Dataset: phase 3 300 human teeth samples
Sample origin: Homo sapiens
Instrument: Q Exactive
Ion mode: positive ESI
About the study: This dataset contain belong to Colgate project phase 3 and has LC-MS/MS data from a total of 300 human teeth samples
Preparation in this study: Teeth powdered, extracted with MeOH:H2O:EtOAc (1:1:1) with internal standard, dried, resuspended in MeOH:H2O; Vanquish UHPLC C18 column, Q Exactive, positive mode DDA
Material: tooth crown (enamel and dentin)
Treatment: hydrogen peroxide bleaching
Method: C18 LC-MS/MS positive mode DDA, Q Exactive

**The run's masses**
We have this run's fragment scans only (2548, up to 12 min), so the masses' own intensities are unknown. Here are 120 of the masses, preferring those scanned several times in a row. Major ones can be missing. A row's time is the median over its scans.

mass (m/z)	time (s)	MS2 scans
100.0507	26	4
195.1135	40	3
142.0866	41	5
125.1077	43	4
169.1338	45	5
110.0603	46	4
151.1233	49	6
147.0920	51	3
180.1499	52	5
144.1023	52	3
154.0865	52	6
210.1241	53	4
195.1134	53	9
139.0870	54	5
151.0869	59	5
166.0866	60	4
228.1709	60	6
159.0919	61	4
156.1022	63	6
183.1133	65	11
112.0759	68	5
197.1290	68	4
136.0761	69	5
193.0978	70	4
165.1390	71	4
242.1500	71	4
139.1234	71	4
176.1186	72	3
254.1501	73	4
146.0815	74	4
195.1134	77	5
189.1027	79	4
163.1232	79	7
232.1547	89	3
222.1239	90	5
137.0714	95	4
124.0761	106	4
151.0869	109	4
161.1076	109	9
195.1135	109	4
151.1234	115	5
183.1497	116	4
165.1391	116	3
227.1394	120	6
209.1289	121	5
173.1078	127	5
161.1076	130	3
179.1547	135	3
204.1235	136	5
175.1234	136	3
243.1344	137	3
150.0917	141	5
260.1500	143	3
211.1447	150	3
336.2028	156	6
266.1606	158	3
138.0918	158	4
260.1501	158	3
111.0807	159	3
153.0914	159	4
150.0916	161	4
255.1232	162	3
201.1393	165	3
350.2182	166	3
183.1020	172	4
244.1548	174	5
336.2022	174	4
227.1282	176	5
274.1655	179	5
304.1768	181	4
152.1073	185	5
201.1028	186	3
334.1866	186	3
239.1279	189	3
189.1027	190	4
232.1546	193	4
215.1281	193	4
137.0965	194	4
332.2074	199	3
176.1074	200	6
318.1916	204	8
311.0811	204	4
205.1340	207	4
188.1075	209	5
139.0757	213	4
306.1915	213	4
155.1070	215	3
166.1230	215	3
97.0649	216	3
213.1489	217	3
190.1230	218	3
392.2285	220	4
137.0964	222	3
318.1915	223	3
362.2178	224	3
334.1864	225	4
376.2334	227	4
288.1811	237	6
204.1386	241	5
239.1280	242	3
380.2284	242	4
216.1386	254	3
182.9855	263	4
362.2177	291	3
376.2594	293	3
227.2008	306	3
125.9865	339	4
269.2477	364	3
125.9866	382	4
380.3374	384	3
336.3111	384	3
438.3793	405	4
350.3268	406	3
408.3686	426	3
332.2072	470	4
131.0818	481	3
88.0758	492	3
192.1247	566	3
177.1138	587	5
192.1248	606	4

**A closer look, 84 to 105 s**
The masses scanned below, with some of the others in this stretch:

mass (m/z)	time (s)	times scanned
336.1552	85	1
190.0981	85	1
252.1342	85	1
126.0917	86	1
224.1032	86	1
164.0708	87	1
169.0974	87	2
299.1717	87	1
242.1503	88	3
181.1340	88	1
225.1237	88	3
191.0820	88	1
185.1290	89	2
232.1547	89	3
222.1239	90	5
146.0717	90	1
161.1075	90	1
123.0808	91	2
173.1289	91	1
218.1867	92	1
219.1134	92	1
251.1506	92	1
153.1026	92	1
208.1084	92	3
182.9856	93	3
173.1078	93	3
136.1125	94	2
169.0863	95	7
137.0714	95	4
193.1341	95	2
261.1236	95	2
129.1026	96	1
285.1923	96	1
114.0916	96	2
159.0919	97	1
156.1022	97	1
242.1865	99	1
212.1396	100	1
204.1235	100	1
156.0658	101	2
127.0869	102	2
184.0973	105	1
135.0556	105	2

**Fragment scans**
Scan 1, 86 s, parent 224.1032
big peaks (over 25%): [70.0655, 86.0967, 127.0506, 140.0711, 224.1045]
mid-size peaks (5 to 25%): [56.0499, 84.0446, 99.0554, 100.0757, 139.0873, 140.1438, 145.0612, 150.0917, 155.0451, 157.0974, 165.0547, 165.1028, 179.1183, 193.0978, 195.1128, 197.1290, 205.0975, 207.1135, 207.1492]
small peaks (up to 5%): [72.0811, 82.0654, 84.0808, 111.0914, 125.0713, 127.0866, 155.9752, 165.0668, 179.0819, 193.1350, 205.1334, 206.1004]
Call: Ion formula C10H14N3O3+; adduct and structure open. Confidence 0.91.
Fragment ions: 224.1045 C10H14N3O3+ precursor; 165.1028 C9H13N2O+; 165.0547 C9H9O3+; 157.0974 C7H13N2O2+; 155.0451 C6H7N2O3+; 150.0917 C9H12NO+; 145.0612 C5H9N2O3+; 140.0711 C7H10NO2+; 139.0873 C7H11N2O+; 127.0506 C5H7N2O2+; 125.0713 C6H9N2O+; 100.0757 C5H10NO+; 99.0554 C4H7N2O+; 84.0808 C5H10N+; 84.0446 C4H6NO+; 70.0655 C4H8N+; 56.0499 C3H6N+

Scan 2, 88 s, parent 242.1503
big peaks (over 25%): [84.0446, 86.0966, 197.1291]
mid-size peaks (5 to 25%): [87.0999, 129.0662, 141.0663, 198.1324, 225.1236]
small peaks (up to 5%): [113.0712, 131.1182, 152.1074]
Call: Tentatively CC(C)CC1NC(=O)C(CCC(N)=O)NC1=O or a related isomer (C11H19N3O3, [M+H]+). Confidence 0.51.
Fragment ions: 225.1236 C11H17N2O3+; 197.1291 C10H17N2O2+; 141.0663 C6H9N2O2+; 129.0662 C5H9N2O2+; 86.0966 C5H12N+; 84.0446 C4H6NO+

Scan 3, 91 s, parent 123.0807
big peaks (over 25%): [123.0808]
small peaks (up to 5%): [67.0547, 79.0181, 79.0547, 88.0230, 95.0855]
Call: C8H11O+; most likely C8H10O as [M+H]+. No structure assigned. Confidence 0.93.
Fragment ions: 123.0808 C8H11O+ precursor; 95.0855 C7H11+; 79.0547 C6H7+; 79.0181 C5H3O+; 67.0547 C5H7+
Chance of each structure for C8H10O [M+H]+: 2-Phenylethanol, OCCc1ccccc1 (13%); 4-Methylbenzyl alcohol, Cc1ccc(CO)cc1 (7%); 3-(cyclopenten-1-yl)prop-2-enal, O=CC=CC1=CCCC1 (3%); not listed (77%)

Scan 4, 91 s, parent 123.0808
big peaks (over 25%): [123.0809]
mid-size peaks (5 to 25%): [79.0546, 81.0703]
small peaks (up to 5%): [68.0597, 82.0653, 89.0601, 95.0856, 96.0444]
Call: Ion formula C8H11O+; adduct and structure open. Confidence 0.98.
Fragment ions: 123.0809 C8H11O+ precursor; 95.0856 C7H11+; 81.0703 C6H9+; 79.0546 C6H7+
Chance of each structure for C8H10O [M+H]+: bicyclo[4.2.0]oct-2-en-7-one, O=C1CC2C=CCCC12 (4%); 3-cyclopenta-1,3-dien-1-ylpropanal, O=CCCC1=CC=CC1 (4%); 3-cyclopropylpenta-2,4-dienal, C=CC(=CC=O)C1CC1 (4%); not listed (88%)

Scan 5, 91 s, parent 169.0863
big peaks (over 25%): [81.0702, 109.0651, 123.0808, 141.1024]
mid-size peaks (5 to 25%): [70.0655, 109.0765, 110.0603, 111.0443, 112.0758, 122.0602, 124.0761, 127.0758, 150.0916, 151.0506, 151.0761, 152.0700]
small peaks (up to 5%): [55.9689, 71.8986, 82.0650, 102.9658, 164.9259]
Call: Ion formula C9H13O3+; adduct and structure open. Possibly formed in the source. Confidence 1.00.
Fragment ions: 151.0761 C9H11O2+; 127.0758 C7H11O2+; 123.0808 C8H11O+; 111.0443 C6H7O2+; 109.0651 C7H9O+; 81.0702 C6H9+

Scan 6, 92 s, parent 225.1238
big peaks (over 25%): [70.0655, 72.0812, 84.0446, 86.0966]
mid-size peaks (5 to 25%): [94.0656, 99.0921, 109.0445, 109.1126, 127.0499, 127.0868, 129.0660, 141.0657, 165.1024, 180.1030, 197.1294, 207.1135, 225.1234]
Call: Appears at about the same time as scan 2, and the two masses fit one molecule, C11H19N3O3, as [M+H]+ there and [M+H-NH3]+ here. So this ion is probably C11H17N2O3+.
Fragment ions: 225.1234 C11H17N2O3+ precursor; 207.1135 C11H15N2O2+; 197.1294 C10H17N2O2+; 180.1030 C10H14NO2+; 165.1024 C9H13N2O+; 141.0657 C6H9N2O2+; 129.0660 C5H9N2O2+; 127.0868 C6H11N2O+; 127.0499 C5H7N2O2+; 99.0921 C5H11N2+; 94.0656 C6H8N+; 86.0966 C5H12N+; 84.0446 C4H6NO+; 72.0812 C4H10N+; 70.0655 C4H8N+

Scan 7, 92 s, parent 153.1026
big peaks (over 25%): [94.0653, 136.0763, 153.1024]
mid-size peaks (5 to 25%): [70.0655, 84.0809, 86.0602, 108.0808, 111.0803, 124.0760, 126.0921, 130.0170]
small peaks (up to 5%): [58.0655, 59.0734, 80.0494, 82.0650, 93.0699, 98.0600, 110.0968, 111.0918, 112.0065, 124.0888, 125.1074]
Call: Ion formula C8H13N2O+; adduct and structure open. Confidence 1.00.
Fragment ions: 153.1024 C8H13N2O+ precursor; 136.0763 C8H10NO+; 126.0921 C7H12NO+; 125.1074 C7H13N2+; 124.0760 C7H10NO+; 111.0918 C6H11N2+; 111.0803 C7H11O+; 110.0968 C7H12N+; 108.0808 C7H10N+; 98.0600 C5H8NO+; 94.0653 C6H8N+; 93.0699 C7H9+; 86.0602 C4H8NO+; 84.0809 C5H10N+; 82.0650 C5H8N+; 80.0494 C5H6N+; 70.0655 C4H8N+; 58.0655 C3H8N+

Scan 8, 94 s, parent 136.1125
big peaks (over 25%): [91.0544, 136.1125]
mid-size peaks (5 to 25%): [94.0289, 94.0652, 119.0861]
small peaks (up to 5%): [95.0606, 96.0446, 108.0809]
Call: Ion formula C9H14N+; adduct and structure open. Confidence 1.00.
Fragment ions: 136.1125 C9H14N+ precursor; 119.0861 C9H11+; 94.0652 C6H8N+; 91.0544 C7H7+

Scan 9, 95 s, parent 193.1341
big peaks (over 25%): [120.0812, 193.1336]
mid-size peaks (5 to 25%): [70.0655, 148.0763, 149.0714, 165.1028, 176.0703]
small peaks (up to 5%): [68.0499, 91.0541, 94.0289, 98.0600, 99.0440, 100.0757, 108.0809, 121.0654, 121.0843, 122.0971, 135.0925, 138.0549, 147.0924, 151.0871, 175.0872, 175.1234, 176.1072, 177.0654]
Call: C11H17N2O+; most likely C11H16N2O as [M+H]+. No structure assigned. Confidence 0.77.
Fragment ions: 193.1336 C11H17N2O+ precursor; 176.1072 C11H14NO+; 165.1028 C9H13N2O+; 149.0714 C8H9N2O+; 148.0763 C9H10NO+; 147.0924 C9H11N2+; 120.0812 C8H10N+; 98.0600 C5H8NO+; 70.0655 C4H8N+; 68.0499 C4H6N+

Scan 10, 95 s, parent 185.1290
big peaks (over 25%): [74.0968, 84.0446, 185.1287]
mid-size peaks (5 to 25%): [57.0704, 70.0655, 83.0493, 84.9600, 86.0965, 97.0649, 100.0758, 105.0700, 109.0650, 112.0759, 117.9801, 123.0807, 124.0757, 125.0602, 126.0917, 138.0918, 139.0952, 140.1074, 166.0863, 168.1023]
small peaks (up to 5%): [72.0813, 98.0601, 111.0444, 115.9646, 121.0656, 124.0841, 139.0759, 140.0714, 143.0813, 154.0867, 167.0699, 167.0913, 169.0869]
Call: Ion formula C9H17N2O2+; adduct and structure open. Confidence 0.98.
Fragment ions: 185.1287 C9H17N2O2+ precursor; 168.1023 C9H14NO2+; 154.0867 C8H12NO2+; 140.1074 C8H14NO+; 139.0759 C8H11O2+; 138.0918 C8H12NO+; 126.0917 C7H12NO+; 125.0602 C7H9O2+; 124.0757 C7H10NO+; 123.0807 C8H11O+; 112.0759 C6H10NO+; 111.0444 C6H7O2+; 109.0650 C7H9O+; 105.0700 C8H9+; 100.0758 C5H10NO+; 98.0601 C5H8NO+; 97.0649 C6H9O+; 86.0965 C5H12N+; 84.0446 C4H6NO+; 83.0493 C5H7O+; 74.0968 C4H12N+; 70.0655 C4H8N+; 57.0704 C4H9+

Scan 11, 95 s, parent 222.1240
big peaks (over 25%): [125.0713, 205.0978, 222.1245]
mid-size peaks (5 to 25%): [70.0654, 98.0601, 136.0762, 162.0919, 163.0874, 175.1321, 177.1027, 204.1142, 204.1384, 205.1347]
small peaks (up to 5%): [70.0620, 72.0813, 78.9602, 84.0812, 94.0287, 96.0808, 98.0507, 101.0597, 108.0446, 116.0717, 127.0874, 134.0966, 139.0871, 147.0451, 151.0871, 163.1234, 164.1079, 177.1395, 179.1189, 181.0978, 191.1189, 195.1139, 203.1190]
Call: Ion formula C11H16N3O2+; adduct and structure open. Confidence 1.00.
Fragment ions: 222.1245 C11H16N3O2+ precursor; 205.0978 C11H13N2O2+; 204.1142 C11H14N3O+; 195.1139 C10H15N2O2+; 181.0978 C9H13N2O2+; 179.1189 C10H15N2O+; 177.1027 C10H13N2O+; 164.1079 C10H14NO+; 163.1234 C10H15N2+; 163.0874 C9H11N2O+; 162.0919 C10H12NO+; 151.0871 C8H11N2O+; 147.0451 C9H7O2+; 139.0871 C7H11N2O+; 136.0762 C8H10NO+; 134.0966 C9H12N+; 127.0874 C6H11N2O+; 125.0713 C6H9N2O+; 116.0717 C5H10NO2+; 108.0446 C6H6NO+; 101.0597 C5H9O2+; 98.0601 C5H8NO+; 96.0808 C6H10N+; 94.0287 C5H4NO+; 84.0812 C5H10N+; 72.0813 C4H10N+; 70.0654 C4H8N+

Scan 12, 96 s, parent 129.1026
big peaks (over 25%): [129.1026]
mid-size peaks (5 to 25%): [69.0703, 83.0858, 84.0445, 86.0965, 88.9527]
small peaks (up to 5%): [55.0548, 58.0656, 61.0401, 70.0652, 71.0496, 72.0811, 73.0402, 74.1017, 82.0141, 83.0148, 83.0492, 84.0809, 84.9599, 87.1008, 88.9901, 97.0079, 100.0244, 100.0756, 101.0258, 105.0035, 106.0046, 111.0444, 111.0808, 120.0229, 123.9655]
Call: Ion formula C6H13N2O+; adduct and structure open. Confidence 1.00.
Fragment ions: 129.1026 C6H13N2O+ precursor; 100.0756 C5H10NO+; 86.0965 C5H12N+; 84.0809 C5H10N+; 84.0445 C4H6NO+; 83.0492 C5H7O+; 73.0402 C2H5N2O+; 72.0811 C4H10N+; 71.0496 C4H7O+; 70.0652 C4H8N+; 69.0703 C5H9+; 58.0656 C3H8N+; 55.0548 C4H7+

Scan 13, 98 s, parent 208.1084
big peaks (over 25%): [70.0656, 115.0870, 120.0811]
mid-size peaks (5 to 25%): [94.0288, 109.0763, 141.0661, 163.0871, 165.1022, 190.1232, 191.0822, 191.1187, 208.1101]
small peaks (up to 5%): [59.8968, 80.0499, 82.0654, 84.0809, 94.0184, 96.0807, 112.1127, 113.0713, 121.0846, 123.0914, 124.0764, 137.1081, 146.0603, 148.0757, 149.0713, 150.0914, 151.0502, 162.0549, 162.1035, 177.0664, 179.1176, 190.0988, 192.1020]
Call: C10H14N3O2+; most likely C10H13N3O2 as [M+H]+. No structure assigned. Confidence 0.84.
Fragment ions: 208.1101 C10H14N3O2+ precursor; 191.0822 C10H11N2O2+; 165.1022 C9H13N2O+; 163.0871 C9H11N2O+; 150.0914 C9H12NO+; 149.0713 C8H9N2O+; 146.0603 C9H8NO+; 141.0661 C6H9N2O2+; 137.1081 C8H13N2+; 120.0811 C8H10N+; 115.0870 C5H11N2O+; 109.0763 C6H9N2+; 94.0288 C5H4NO+; 80.0499 C5H6N+; 70.0656 C4H8N+

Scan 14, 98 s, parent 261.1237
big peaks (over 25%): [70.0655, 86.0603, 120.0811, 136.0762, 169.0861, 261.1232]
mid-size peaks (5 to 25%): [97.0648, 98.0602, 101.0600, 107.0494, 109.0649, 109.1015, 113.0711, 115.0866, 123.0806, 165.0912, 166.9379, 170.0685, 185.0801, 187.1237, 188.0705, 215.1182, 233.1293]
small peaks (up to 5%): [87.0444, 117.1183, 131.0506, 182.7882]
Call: Ion formula C14H17N2O3+; adduct and structure open. Confidence 1.00.
Fragment ions: 261.1232 C14H17N2O3+ precursor; 233.1293 C13H17N2O2+; 215.1182 C13H15N2O+; 188.0705 C11H10NO2+; 187.1237 C12H15N2+; 169.0861 C9H13O3+; 165.0912 C10H13O2+; 136.0762 C8H10NO+; 123.0806 C8H11O+; 120.0811 C8H10N+; 115.0866 C5H11N2O+; 113.0711 C5H9N2O+; 109.1015 C8H13+; 109.0649 C7H9O+; 107.0494 C7H7O+; 101.0600 C5H9O2+; 98.0602 C5H8NO+; 97.0648 C6H9O+; 87.0444 C4H7O2+; 86.0603 C4H8NO+; 70.0655 C4H8N+

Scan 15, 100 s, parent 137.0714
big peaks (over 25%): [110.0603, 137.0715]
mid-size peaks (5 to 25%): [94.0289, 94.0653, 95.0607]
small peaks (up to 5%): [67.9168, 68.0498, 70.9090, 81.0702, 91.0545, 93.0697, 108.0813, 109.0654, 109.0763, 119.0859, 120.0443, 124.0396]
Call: Ion formula C7H9N2O+; adduct and structure open. Confidence 0.98.
Fragment ions: 137.0715 C7H9N2O+ precursor; 120.0443 C7H6NO+; 110.0603 C6H8NO+; 109.0763 C6H9N2+; 95.0607 C5H7N2+; 94.0653 C6H8N+; 94.0289 C5H4NO+; 81.0702 C6H9+; 68.0498 C4H6N+

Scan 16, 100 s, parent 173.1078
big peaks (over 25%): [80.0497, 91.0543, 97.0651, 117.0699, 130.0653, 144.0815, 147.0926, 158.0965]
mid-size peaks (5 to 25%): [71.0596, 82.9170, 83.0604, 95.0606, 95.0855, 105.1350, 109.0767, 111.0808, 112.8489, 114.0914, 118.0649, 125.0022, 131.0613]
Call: Ion formula C11H13N2+; adduct and structure open. Confidence 0.91.
Fragment ions: 147.0926 C9H11N2+; 144.0815 C10H10N+; 131.0613 C8H7N2+; 130.0653 C9H8N+; 118.0649 C8H8N+; 117.0699 C9H9+; 109.0767 C6H9N2+; 95.0855 C7H11+; 95.0606 C5H7N2+; 91.0543 C7H7+; 83.0604 C4H7N2+; 80.0497 C5H6N+; 71.0596 C3H7N2+

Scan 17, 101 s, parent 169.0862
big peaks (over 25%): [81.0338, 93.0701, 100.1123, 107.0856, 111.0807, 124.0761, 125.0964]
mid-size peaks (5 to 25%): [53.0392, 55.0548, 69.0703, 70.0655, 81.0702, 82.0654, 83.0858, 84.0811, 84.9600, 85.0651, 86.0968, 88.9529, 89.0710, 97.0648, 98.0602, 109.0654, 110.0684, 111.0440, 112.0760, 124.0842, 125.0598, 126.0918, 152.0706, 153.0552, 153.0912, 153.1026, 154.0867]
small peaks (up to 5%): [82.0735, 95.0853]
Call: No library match. No confident formula. Losses from the precursor: CO2 to 125.0964, C3H2O3 to 83.0858. Fragments with one fitting formula: 153.0552 C8H9O3+, 125.0964 C8H13O+, 125.0598 C7H9O2+, 124.0761 C7H10NO+, 112.0760 C6H10NO+, 111.0807 C7H11O+, 111.0440 C6H7O2+, 109.0654 C7H9O+, 107.0856 C8H11+, 98.0602 C5H8NO+, 97.0648 C6H9O+, 93.0701 C7H9+, 89.0710 C3H9N2O+, 85.0651 C5H9O+, 83.0858 C6H11+, 81.0702 C6H9+, 81.0338 C5H5O+, 69.0703 C5H9+, 55.0548 C4H7+, 53.0392 C4H5+.

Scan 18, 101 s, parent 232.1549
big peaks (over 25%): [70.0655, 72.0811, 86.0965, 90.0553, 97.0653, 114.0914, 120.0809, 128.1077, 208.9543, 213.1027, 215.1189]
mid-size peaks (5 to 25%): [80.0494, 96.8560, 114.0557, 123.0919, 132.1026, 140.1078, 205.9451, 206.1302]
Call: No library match. Tentative formulas, best first: C11H22NO4+, score 0.72. Assuming C11H22NO4+: assigned ions: 140.1078 C8H14NO+, 132.1026 C6H14NO2+, 128.1077 C7H14NO+, 120.0809 C8H10N+, 114.0914 C6H12NO+, 114.0557 C5H8NO2+, 97.0653 C6H9O+, 90.0553 C3H8NO2+, 86.0965 C5H12N+, 80.0494 C5H6N+, 72.0811 C4H10N+, 70.0655 C4H8N+. Losses from the precursor: C6H10O4 to 86.0965.

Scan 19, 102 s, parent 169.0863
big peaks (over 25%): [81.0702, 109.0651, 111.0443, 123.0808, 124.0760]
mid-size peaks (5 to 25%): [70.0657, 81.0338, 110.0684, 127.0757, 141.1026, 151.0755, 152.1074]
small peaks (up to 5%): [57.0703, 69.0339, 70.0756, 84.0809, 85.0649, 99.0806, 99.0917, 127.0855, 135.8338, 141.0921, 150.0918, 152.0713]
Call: Ion formula C9H13O3+; adduct and structure open. Confidence 1.00.
Fragment ions: 151.0755 C9H11O2+; 141.0921 C8H13O2+; 127.0757 C7H11O2+; 123.0808 C8H11O+; 111.0443 C6H7O2+; 109.0651 C7H9O+; 85.0649 C5H9O+; 81.0702 C6H9+; 81.0338 C5H5O+; 69.0339 C4H5O+

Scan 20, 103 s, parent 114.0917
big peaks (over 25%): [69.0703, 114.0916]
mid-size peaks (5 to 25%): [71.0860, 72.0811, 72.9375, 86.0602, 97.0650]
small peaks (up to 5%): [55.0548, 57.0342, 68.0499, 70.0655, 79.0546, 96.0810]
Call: Ion formula C6H12NO+; adduct and structure open. Confidence 1.00.
Fragment ions: 114.0916 C6H12NO+ precursor; 97.0650 C6H9O+; 96.0810 C6H10N+; 86.0602 C4H8NO+; 79.0546 C6H7+; 72.0811 C4H10N+; 71.0860 C5H11+; 70.0655 C4H8N+; 69.0703 C5H9+; 68.0499 C4H6N+; 57.0342 C3H5O+; 55.0548 C4H7+

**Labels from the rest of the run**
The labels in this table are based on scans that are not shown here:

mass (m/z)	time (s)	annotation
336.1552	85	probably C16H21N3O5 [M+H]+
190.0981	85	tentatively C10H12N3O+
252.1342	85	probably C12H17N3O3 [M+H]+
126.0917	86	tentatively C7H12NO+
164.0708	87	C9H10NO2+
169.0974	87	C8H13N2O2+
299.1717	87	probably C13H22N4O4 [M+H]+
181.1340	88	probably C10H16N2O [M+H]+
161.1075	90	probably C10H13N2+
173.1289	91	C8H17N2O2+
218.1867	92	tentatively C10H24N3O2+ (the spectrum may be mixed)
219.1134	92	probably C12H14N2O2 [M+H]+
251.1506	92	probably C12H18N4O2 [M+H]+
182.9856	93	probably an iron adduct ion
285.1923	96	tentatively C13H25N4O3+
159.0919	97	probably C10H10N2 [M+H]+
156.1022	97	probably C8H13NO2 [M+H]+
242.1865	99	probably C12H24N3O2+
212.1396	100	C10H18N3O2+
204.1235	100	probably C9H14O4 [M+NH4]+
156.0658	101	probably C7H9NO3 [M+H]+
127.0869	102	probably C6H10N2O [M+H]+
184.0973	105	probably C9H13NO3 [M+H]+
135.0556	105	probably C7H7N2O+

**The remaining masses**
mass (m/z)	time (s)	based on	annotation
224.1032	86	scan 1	C10H14N3O3+
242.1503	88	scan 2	tentatively CC(C)CC1NC(=O)C(CCC(N)=O)NC1=O or an isomer, C11H19N3O3 [M+H]+
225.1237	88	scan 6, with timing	probably [M+H-NH3]+ of the molecule that gives 242.1503 (tentatively CC(C)CC1NC(=O)C(CCC(N)=O)NC1=O or an isomer)
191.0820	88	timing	probably [M+H-NH3]+ of the molecule that gives 208.1084 (C10H13N3O2)
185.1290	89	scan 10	C9H17N2O2+
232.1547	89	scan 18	unknown
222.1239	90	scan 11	C11H16N3O2+
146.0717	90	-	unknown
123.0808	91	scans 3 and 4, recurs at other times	probably C8H10O [M+H]+ (perhaps background, or a peak's tail)
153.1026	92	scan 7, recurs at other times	C8H13N2O+ (perhaps background, or a peak's tail)
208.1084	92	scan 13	probably C10H13N3O2 [M+H]+
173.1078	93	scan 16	C11H13N2+
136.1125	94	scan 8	C9H14N+
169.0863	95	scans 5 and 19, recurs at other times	C9H13O3+ (perhaps background, or a peak's tail)
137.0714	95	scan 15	C7H9N2O+
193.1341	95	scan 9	probably C11H16N2O [M+H]+
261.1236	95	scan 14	C14H17N2O3+
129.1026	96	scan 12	C6H13N2O+
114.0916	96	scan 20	C6H12NO+

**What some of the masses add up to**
- At 88 s, 2 masses probably come from one molecule, tentatively CC(C)CC1NC(=O)C(CCC(N)=O)NC1=O or an isomer (C11H19N3O3): 242.1503 [M+H]+ and 225.1237 [M+H-NH3]+.
- At 92 s, 2 masses probably come from one molecule, C10H13N3O2: 208.1084 [M+H]+ and 191.0820 [M+H-NH3]+.